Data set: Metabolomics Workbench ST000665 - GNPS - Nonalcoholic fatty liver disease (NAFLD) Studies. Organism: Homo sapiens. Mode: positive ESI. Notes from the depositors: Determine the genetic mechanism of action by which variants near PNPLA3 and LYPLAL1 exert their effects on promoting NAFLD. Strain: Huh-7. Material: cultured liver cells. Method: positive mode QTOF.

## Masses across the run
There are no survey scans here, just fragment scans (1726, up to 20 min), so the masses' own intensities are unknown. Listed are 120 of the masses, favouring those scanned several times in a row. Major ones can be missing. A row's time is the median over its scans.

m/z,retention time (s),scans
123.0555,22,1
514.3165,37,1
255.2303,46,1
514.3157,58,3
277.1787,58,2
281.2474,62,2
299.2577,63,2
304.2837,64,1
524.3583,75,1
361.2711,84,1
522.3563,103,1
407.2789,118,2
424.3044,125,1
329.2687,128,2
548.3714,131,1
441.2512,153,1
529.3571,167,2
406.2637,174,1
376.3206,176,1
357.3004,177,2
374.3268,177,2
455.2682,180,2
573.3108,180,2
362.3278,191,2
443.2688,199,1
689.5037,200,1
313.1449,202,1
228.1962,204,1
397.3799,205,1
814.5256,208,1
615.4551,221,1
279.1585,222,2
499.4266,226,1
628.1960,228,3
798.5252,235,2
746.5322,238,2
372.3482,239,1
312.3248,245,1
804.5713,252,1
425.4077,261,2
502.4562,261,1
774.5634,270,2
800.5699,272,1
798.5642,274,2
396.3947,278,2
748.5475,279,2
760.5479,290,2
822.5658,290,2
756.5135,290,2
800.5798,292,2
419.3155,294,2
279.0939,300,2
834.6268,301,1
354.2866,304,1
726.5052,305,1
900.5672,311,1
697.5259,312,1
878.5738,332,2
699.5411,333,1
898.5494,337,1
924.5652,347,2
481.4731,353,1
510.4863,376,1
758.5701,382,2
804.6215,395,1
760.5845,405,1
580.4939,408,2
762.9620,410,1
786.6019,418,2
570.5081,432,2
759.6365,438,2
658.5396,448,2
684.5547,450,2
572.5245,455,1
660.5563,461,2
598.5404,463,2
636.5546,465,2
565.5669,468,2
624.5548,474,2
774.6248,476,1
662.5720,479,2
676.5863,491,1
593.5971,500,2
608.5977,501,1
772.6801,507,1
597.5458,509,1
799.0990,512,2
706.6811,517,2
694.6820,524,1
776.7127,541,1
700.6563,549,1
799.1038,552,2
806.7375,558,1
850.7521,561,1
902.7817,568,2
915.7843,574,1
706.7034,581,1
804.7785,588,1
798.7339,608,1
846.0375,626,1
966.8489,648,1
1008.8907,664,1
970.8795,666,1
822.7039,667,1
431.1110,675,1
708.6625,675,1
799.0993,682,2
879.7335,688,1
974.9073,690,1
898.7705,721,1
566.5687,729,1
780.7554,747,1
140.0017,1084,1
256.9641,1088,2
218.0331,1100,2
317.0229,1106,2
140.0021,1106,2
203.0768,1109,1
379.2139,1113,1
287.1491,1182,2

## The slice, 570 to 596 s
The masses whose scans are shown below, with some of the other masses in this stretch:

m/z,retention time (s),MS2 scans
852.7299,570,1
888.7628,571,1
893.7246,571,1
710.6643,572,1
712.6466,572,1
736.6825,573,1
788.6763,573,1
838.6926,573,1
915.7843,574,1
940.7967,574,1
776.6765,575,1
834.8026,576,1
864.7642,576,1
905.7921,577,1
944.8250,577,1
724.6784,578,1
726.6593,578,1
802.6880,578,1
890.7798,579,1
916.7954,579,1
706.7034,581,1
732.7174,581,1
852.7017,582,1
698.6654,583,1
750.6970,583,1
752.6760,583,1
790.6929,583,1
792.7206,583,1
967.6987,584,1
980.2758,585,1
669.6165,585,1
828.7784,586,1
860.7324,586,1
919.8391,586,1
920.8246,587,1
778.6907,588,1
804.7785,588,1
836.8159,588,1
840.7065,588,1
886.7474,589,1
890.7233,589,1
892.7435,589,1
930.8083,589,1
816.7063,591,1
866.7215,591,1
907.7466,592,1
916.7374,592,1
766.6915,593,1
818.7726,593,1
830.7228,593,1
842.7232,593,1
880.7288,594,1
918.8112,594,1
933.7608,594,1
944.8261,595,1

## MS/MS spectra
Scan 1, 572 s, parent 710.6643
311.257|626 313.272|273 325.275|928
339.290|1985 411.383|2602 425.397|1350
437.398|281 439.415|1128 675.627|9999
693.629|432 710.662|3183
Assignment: Level 3: DG 41:1 | C44H84O5 | [M+NH4]+.
Assigned peaks:
- 311.257 C19H35O3+
- 325.275 C20H37O3+
- 339.290 C21H39O3+
- 411.383 C26H51O3+
- 425.397 C27H53O3+
- 439.415 C28H55O3+
- 675.627 C44H83O4+ (H2O + NH3 lost)
- 710.662 precursor

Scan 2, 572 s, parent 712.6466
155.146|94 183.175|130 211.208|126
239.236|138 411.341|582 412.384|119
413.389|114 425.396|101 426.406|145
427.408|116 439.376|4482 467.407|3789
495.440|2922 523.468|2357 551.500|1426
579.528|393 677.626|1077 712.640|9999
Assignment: [M+NH4]+ of TG 40:0, C43H82O6 (rule-based lipid annotation).
Assigned peaks:
- 495.440 C31H59O4+
- 712.640 precursor

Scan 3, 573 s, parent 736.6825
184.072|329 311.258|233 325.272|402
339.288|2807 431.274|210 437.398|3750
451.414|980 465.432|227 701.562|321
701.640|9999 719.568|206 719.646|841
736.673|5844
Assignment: Level 3: DG 18:1_25:1 | C46H86O5 | [M+NH4]+.
Assigned peaks:
- 339.288 C21H39O3+
- 437.398 C28H53O3+
- 451.414 C29H55O3+

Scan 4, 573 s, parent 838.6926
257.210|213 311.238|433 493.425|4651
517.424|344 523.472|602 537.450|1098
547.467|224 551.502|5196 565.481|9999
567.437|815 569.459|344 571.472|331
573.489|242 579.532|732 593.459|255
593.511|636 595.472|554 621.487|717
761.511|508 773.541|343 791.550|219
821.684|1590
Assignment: triacylglycerol; TG 50:7; C53H88O6; [M+NH4]+. Only the total of carbons and double bonds is known.
Assigned peaks:
- 311.238 C22H31O+
- 493.425 C31H57O4+
- 523.472 C33H63O4+
- 537.450 C33H61O5+
- 551.502 C35H67O4+
- 565.481 C35H65O5+
- 579.532 C37H71O4+
- 593.511 C37H69O5+
- 595.472 C39H63O4+
- 621.487 C41H65O4+

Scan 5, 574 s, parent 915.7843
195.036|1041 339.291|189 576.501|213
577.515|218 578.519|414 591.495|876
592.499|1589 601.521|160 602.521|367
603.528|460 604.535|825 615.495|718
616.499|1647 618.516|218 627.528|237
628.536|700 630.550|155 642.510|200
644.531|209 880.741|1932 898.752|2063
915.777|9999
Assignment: The ion is C57H104NO7+. The selected precursor is its M+1 isotope peak.

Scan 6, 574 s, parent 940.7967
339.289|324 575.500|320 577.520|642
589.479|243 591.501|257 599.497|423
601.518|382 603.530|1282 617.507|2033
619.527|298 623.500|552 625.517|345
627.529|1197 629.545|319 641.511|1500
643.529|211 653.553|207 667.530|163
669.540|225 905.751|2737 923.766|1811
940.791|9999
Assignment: The ion is C59H106NO7+.

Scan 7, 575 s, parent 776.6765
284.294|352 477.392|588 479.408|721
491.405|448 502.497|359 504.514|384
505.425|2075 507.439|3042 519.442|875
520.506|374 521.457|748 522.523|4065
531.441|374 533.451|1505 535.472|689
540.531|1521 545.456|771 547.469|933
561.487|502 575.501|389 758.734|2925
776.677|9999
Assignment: The ion is C48H90NO6+.
Assigned peaks:
- 284.294 C18H38NO+
- 477.392 C30H53O4+
- 479.408 C30H55O4+
- 502.497 C34H64NO+
- 504.514 C34H66NO+
- 505.425 C32H57O4+
- 507.439 C32H59O4+
- 519.442 C33H59O4+
- 520.506 C34H66NO2+
- 521.457 C33H61O4+
- 522.523 C34H68NO2+
- 531.441 C34H59O4+
- 535.472 C34H63O4+
- 545.456 C35H61O4+
- 561.487 C36H65O4+
- 575.501 C37H67O4+
- 776.677 precursor

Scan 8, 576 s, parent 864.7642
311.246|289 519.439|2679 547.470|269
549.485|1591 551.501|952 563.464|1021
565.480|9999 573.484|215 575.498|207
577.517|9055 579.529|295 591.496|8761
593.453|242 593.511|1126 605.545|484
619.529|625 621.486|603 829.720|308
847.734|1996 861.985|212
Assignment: Best ion formula, uncertain: C53H102NO7+.
Assigned peaks:
- 519.439 C33H59O4+
- 549.485 C35H65O4+
- 551.501 C35H67O4+
- 565.480 C35H65O5+
- 577.517 C37H69O4+
- 591.496 C37H67O5+
- 619.529 C39H71O5+

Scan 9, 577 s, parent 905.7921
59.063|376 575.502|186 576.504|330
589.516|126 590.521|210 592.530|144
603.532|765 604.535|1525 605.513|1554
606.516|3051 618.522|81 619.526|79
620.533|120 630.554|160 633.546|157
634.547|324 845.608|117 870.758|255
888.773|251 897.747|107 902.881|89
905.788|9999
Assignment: Best ion formula, uncertain: C55H105N2O7+. This ion alone may not settle the call.
Assigned peaks:
- 576.504 C36H66NO4+
- 592.530 C37H70NO4+
- 604.535 C38H70NO4+
- 870.758 C55H100NO6+ (H2O + NH3 lost)
- 888.773 C55H102NO7+ (NH3 lost)
- 905.788 precursor

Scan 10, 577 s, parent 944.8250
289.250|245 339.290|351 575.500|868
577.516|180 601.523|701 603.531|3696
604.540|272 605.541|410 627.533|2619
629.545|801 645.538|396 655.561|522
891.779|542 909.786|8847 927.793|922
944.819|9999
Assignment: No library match. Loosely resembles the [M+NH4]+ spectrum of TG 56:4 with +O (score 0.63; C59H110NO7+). No confident formula.

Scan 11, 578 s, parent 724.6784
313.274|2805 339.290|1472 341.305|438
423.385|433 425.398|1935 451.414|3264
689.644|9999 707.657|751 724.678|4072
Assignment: Fragments are those of a diacylglycerol. Mass fits DG 42:1, C45H86O5, as [M+NH4]+.
Assigned peaks:
- 313.274 C19H37O3+
- 339.290 C21H39O3+
- 341.305 C21H41O3+
- 423.385 C27H51O3+
- 425.398 C27H53O3+
- 451.414 C29H55O3+
- 689.644 C45H85O4+ (H2O + NH3 lost)
- 707.657 C45H87O5+ (NH3 lost)
- 724.678 precursor

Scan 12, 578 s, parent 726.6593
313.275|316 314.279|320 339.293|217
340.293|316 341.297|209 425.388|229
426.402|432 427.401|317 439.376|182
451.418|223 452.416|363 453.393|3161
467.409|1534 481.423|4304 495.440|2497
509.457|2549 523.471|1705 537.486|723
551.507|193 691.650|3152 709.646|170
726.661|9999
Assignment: The ion is C44H88NO6+.
Assigned peaks:
- 313.275 C19H37O3+
- 439.376 C27H51O4+
- 451.418 C29H55O3+
- 453.393 C28H53O4+
- 467.409 C29H55O4+
- 481.423 C30H57O4+
- 495.440 C31H59O4+
- 509.457 C32H61O4+
- 523.471 C33H63O4+
- 537.486 C34H65O4+
- 551.507 C35H67O4+
- 726.661 precursor

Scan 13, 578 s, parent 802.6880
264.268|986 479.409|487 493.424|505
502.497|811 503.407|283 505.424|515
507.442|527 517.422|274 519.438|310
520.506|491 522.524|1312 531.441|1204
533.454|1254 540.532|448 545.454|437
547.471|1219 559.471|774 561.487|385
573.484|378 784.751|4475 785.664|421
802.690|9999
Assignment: The ion is C50H92NO6+.
Assigned peaks:
- 264.268 C18H34N+
- 479.409 C30H55O4+
- 493.424 C31H57O4+
- 502.497 C34H64NO+
- 503.407 C32H55O4+
- 505.424 C32H57O4+
- 507.442 C32H59O4+
- 522.524 C34H68NO2+
- 531.441 C34H59O4+
- 533.454 C34H61O4+
- 545.454 C35H61O4+
- 547.471 C35H63O4+
- 559.471 C36H63O4+
- 561.487 C36H65O4+
- 785.664 C50H89O6+ (NH3 lost)
- 802.690 precursor

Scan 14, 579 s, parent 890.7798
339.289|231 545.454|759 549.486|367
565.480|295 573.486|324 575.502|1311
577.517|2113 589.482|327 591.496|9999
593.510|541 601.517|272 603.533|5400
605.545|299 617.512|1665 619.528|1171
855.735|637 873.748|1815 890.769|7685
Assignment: Best ion formula, uncertain: C55H104NO7+.
Assigned peaks:
- 545.454 C35H61O4+
- 575.502 C37H67O4+
- 577.517 C37H69O4+
- 591.496 C37H67O5+
- 603.533 C39H71O4+
- 617.512 C39H69O5+
- 619.528 C39H71O5+

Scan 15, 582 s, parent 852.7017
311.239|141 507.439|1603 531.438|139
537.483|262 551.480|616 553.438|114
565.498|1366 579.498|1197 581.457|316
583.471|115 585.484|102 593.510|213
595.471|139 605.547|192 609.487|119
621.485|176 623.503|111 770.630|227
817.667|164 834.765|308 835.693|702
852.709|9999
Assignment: [M+NH4]+ of TG 51:7, C54H90O6 (rule-based lipid annotation).
Assigned peaks:
- 311.239 C22H31O+
- 507.439 C32H59O4+
- 531.438 C34H59O4+
- 551.480 C38H63O2+
- 565.498 C39H65O2+
- 579.498 C36H67O5+
- 581.457 C38H61O4+
- 583.471 C38H63O4+
- 595.471 C39H63O4+
- 609.487 C40H65O4+
- 621.485 C41H65O4+
- 623.503 C41H67O4+
- 770.630 C48H84NO6+ (C6H10 lost)
- 817.667 C54H89O5+ (H2O + NH3 lost)
- 852.709 precursor

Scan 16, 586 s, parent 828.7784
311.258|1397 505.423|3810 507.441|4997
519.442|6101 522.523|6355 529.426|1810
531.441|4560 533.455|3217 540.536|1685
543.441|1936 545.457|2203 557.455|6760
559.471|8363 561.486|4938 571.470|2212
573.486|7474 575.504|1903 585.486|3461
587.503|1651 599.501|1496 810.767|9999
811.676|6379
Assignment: Ion C54H102NO4+, likely [M+H]+ of C54H101NO4; structure open.
Candidates for C54H101NO4 [M+H]+, with the chance of each:
- CCCCCCCCC=CCCCCCCCC(=O)NC(COC(=O)CCCCCCCC=CCCCCCCCC)C(O)C=CCCCCCCCCCCCCC, p=0.10
- other, p=0.90
Assigned peaks:
- 311.258 C19H35O3+
- 505.423 C32H57O4+
- 507.441 C32H59O4+
- 519.442 C33H59O4+
- 522.523 C34H68NO2+
- 531.441 C34H59O4+
- 533.455 C34H61O4+
- 540.536 C34H70NO3+
- 545.457 C35H61O4+
- 559.471 C36H63O4+
- 561.486 C36H65O4+
- 573.486 C37H65O4+
- 575.504 C37H67O4+
- 587.503 C38H67O4+
- 810.767 C54H100NO3+ (H2O lost)

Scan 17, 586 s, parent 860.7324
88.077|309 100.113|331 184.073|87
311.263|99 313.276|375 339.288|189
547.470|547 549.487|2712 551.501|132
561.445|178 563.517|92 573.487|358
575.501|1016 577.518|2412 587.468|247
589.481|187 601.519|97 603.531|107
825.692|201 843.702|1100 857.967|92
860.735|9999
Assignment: Best ion formula, uncertain: C53H98NO7+.
Assigned peaks:
- 313.276 C19H37O3+
- 339.288 C21H39O3+
- 547.470 C35H63O4+
- 549.487 C35H65O4+
- 551.501 C35H67O4+
- 573.487 C37H65O4+
- 575.501 C37H67O4+
- 577.518 C37H69O4+
- 587.468 C37H63O5+
- 589.481 C37H65O5+
- 860.735 precursor

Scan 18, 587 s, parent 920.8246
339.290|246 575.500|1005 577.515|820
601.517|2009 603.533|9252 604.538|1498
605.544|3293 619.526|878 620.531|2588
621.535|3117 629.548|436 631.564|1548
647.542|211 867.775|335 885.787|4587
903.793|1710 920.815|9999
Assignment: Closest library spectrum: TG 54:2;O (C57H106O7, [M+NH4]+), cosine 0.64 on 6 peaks; too weak to name it. No confident formula. Precursor loses H2O + NH3 to 885.787.

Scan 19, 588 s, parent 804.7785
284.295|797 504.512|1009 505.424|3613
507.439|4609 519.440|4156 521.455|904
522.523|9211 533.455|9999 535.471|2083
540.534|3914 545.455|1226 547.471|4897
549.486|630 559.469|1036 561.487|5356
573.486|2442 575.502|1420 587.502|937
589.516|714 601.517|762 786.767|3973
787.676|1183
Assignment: Best ion formula, uncertain: C52H102NO4+.

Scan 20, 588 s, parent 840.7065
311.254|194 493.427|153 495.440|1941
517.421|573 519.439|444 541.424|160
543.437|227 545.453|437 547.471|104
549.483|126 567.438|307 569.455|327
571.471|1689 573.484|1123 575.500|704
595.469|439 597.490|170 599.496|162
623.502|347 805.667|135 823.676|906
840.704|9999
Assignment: The ion is C53H94NO6+.

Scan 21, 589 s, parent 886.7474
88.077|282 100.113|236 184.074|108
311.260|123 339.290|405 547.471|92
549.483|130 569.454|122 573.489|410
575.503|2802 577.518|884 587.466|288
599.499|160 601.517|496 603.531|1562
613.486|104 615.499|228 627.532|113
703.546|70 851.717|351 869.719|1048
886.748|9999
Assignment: Best ion formula, uncertain: C55H100NO7+.
Assigned peaks:
- 311.260 C19H35O3+
- 339.290 C21H39O3+
- 569.454 C37H61O4+
- 573.489 C37H65O4+
- 575.503 C37H67O4+
- 577.518 C37H69O4+
- 587.466 C37H63O5+
- 601.517 C39H69O4+
- 615.499 C39H67O5+
- 627.532 C41H71O4+
- 851.717 C55H95O6+ (H2O + NH3 lost)
- 869.719 C55H97O7+ (NH3 lost)
- 886.748 precursor

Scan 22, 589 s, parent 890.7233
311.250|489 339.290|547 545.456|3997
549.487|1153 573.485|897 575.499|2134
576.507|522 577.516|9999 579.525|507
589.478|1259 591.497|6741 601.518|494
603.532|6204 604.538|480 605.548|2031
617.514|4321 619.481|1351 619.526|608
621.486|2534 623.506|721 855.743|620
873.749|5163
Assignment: Ion C57H96NO6+, likely [M+NH4]+ of C57H92O6; structure open.
Assigned peaks:
- 339.290 C21H39O3+
- 545.456 C35H61O4+
- 549.487 C35H65O4+
- 573.485 C37H65O4+
- 577.516 C37H69O4+
- 591.497 C37H67O5+
- 601.518 C39H69O4+
- 603.532 C39H71O4+
- 605.548 C39H73O4+
- 617.514 C39H69O5+
- 619.481 C37H65NO6+•
- 621.486 C41H65O4+
- 623.506 C41H67O4+

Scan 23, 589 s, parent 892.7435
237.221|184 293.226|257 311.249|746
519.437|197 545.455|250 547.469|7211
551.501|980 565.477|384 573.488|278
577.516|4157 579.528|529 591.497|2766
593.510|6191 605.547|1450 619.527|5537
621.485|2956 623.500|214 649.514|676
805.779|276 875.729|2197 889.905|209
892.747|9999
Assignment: Ion C57H98NO6+, likely [M+NH4]+ of C57H94O6; structure open. Likely class: Glycerolipids.
Assigned peaks:
- 547.469 C35H63O4+
- 551.501 C35H67O4+
- 577.516 C37H69O4+
- 591.497 C37H67O5+
- 619.527 C39H71O5+
- 621.485 C41H65O4+
- 892.747 precursor

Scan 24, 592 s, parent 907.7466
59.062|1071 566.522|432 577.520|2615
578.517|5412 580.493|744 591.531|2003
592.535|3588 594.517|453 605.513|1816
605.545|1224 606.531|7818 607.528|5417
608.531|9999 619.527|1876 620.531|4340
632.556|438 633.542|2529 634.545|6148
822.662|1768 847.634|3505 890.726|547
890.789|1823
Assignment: Best ion formula, uncertain: C57H99N2O6+. This ion alone may not settle the call.
Assigned peaks:
- 578.517 C36H68NO4+
- 580.493 C35H66NO5+
- 591.531 C33H71N2O6+
- 605.513 C38H69O5+
- 606.531 C37H70N2O4+•
- 607.528 C38H71O5+
- 608.531 C40H68N2O2+•
- 619.527 C39H71O5+
- 620.531 C41H68N2O2+•
- 633.542 C40H73O5+
- 822.662 C52H88NO6+ (C5H11N lost)
- 890.726 C57H96NO6+ (NH3 lost)

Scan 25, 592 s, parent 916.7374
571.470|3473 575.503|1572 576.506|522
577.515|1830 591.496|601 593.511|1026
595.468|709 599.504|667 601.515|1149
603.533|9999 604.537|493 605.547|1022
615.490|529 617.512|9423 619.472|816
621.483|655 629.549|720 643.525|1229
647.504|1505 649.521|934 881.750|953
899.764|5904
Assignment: triacylglycerol; TG 56:10; C59H94O6; [M+NH4]+. Sum composition; the individual chains are not resolved.
Assigned peaks:
- 571.470 C37H63O4+
- 575.503 C37H67O4+
- 591.496 C37H67O5+
- 599.504 C39H67O4+
- 603.533 C39H71O4+
- 617.512 C39H69O5+
- 619.472 C41H63O4+
- 629.549 C41H73O4+
- 647.504 C43H67O4+
- 649.521 C43H69O4+

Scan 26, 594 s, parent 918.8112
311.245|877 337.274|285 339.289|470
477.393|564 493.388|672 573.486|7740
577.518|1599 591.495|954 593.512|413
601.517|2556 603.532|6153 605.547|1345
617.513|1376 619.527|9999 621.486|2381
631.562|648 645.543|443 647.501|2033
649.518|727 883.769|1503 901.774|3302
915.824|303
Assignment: The ion is C57H108NO7+.
Assigned peaks:
- 339.289 C21H39O3+
- 477.393 C30H53O4+
- 493.388 C30H53O5+
- 573.486 C37H65O4+
- 577.518 C37H69O4+
- 591.495 C37H67O5+
- 593.512 C37H69O5+
- 601.517 C39H69O4+
- 603.532 C39H71O4+
- 617.513 C39H69O5+
- 619.527 C39H71O5+
- 645.543 C41H73O5+

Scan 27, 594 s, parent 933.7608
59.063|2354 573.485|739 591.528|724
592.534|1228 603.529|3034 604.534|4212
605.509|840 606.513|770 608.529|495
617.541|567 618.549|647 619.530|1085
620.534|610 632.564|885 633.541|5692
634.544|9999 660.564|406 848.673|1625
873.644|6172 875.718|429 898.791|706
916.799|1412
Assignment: Best ion formula, uncertain: C59H101N2O6+. This ion alone may not settle the call.
Assigned peaks:
- 604.534 C38H70NO4+
- 605.509 C40H65N2O2+
- 617.541 C42H69N2O+
- 618.549 C39H72NO4+
- 619.530 C39H71O5+
- 632.564 C40H74NO4+
- 633.541 C42H69N2O2+
- 634.544 C39H72NO5+
- 848.673 C54H90NO6+ (C5H11N lost)
- 875.718 C57H95O6+ (C2H6N2 lost)

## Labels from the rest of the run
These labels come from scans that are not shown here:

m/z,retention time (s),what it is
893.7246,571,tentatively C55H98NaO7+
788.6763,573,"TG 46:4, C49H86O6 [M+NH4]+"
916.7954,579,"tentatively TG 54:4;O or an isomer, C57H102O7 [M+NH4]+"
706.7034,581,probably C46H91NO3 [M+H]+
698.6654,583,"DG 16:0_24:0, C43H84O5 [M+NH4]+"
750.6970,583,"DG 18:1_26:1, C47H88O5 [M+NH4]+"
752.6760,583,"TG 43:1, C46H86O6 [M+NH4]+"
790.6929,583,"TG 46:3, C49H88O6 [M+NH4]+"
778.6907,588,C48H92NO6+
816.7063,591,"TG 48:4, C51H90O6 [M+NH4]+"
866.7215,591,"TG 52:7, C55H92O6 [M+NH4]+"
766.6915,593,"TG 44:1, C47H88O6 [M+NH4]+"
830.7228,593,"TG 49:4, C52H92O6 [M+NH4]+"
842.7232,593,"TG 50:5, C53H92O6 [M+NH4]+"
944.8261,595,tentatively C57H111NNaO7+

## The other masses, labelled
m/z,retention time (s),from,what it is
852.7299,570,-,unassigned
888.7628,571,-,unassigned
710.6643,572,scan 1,"DG 41:1, C44H84O5 [M+NH4]+"
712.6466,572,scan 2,"TG 40:0, C43H82O6 [M+NH4]+"
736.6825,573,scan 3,"DG 18:1_25:1, C46H86O5 [M+NH4]+"
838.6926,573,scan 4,"TG 50:7, C53H88O6 [M+NH4]+"
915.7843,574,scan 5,perhaps an isotope peak of C57H104NO7+
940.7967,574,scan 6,probably C59H106NO7+
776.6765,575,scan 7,C48H90NO6+
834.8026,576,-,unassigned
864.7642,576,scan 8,tentatively C53H102NO7+
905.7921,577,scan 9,tentatively C55H105N2O7+
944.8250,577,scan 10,unassigned
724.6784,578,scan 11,"DG 42:1, C45H86O5 [M+NH4]+"
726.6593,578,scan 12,C44H88NO6+
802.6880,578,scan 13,C50H92NO6+
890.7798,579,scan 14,tentatively C55H104NO7+
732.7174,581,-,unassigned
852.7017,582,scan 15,"TG 51:7, C54H90O6 [M+NH4]+"
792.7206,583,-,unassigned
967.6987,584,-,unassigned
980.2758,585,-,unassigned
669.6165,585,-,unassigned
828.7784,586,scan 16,probably C54H101NO4 [M+H]+
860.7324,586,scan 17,tentatively C53H98NO7+
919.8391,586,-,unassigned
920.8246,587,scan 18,unassigned
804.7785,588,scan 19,tentatively C52H102NO4+
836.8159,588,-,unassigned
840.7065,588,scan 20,probably C53H94NO6+
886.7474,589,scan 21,tentatively C55H100NO7+
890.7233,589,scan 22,probably C57H92O6 [M+NH4]+
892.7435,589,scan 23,probably C57H94O6 [M+NH4]+
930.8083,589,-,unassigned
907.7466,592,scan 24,tentatively C57H99N2O6+
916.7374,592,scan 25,"TG 56:10, C59H94O6 [M+NH4]+"
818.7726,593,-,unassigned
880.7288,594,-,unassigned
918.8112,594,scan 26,C57H108NO7+
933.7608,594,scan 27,tentatively C59H101N2O6+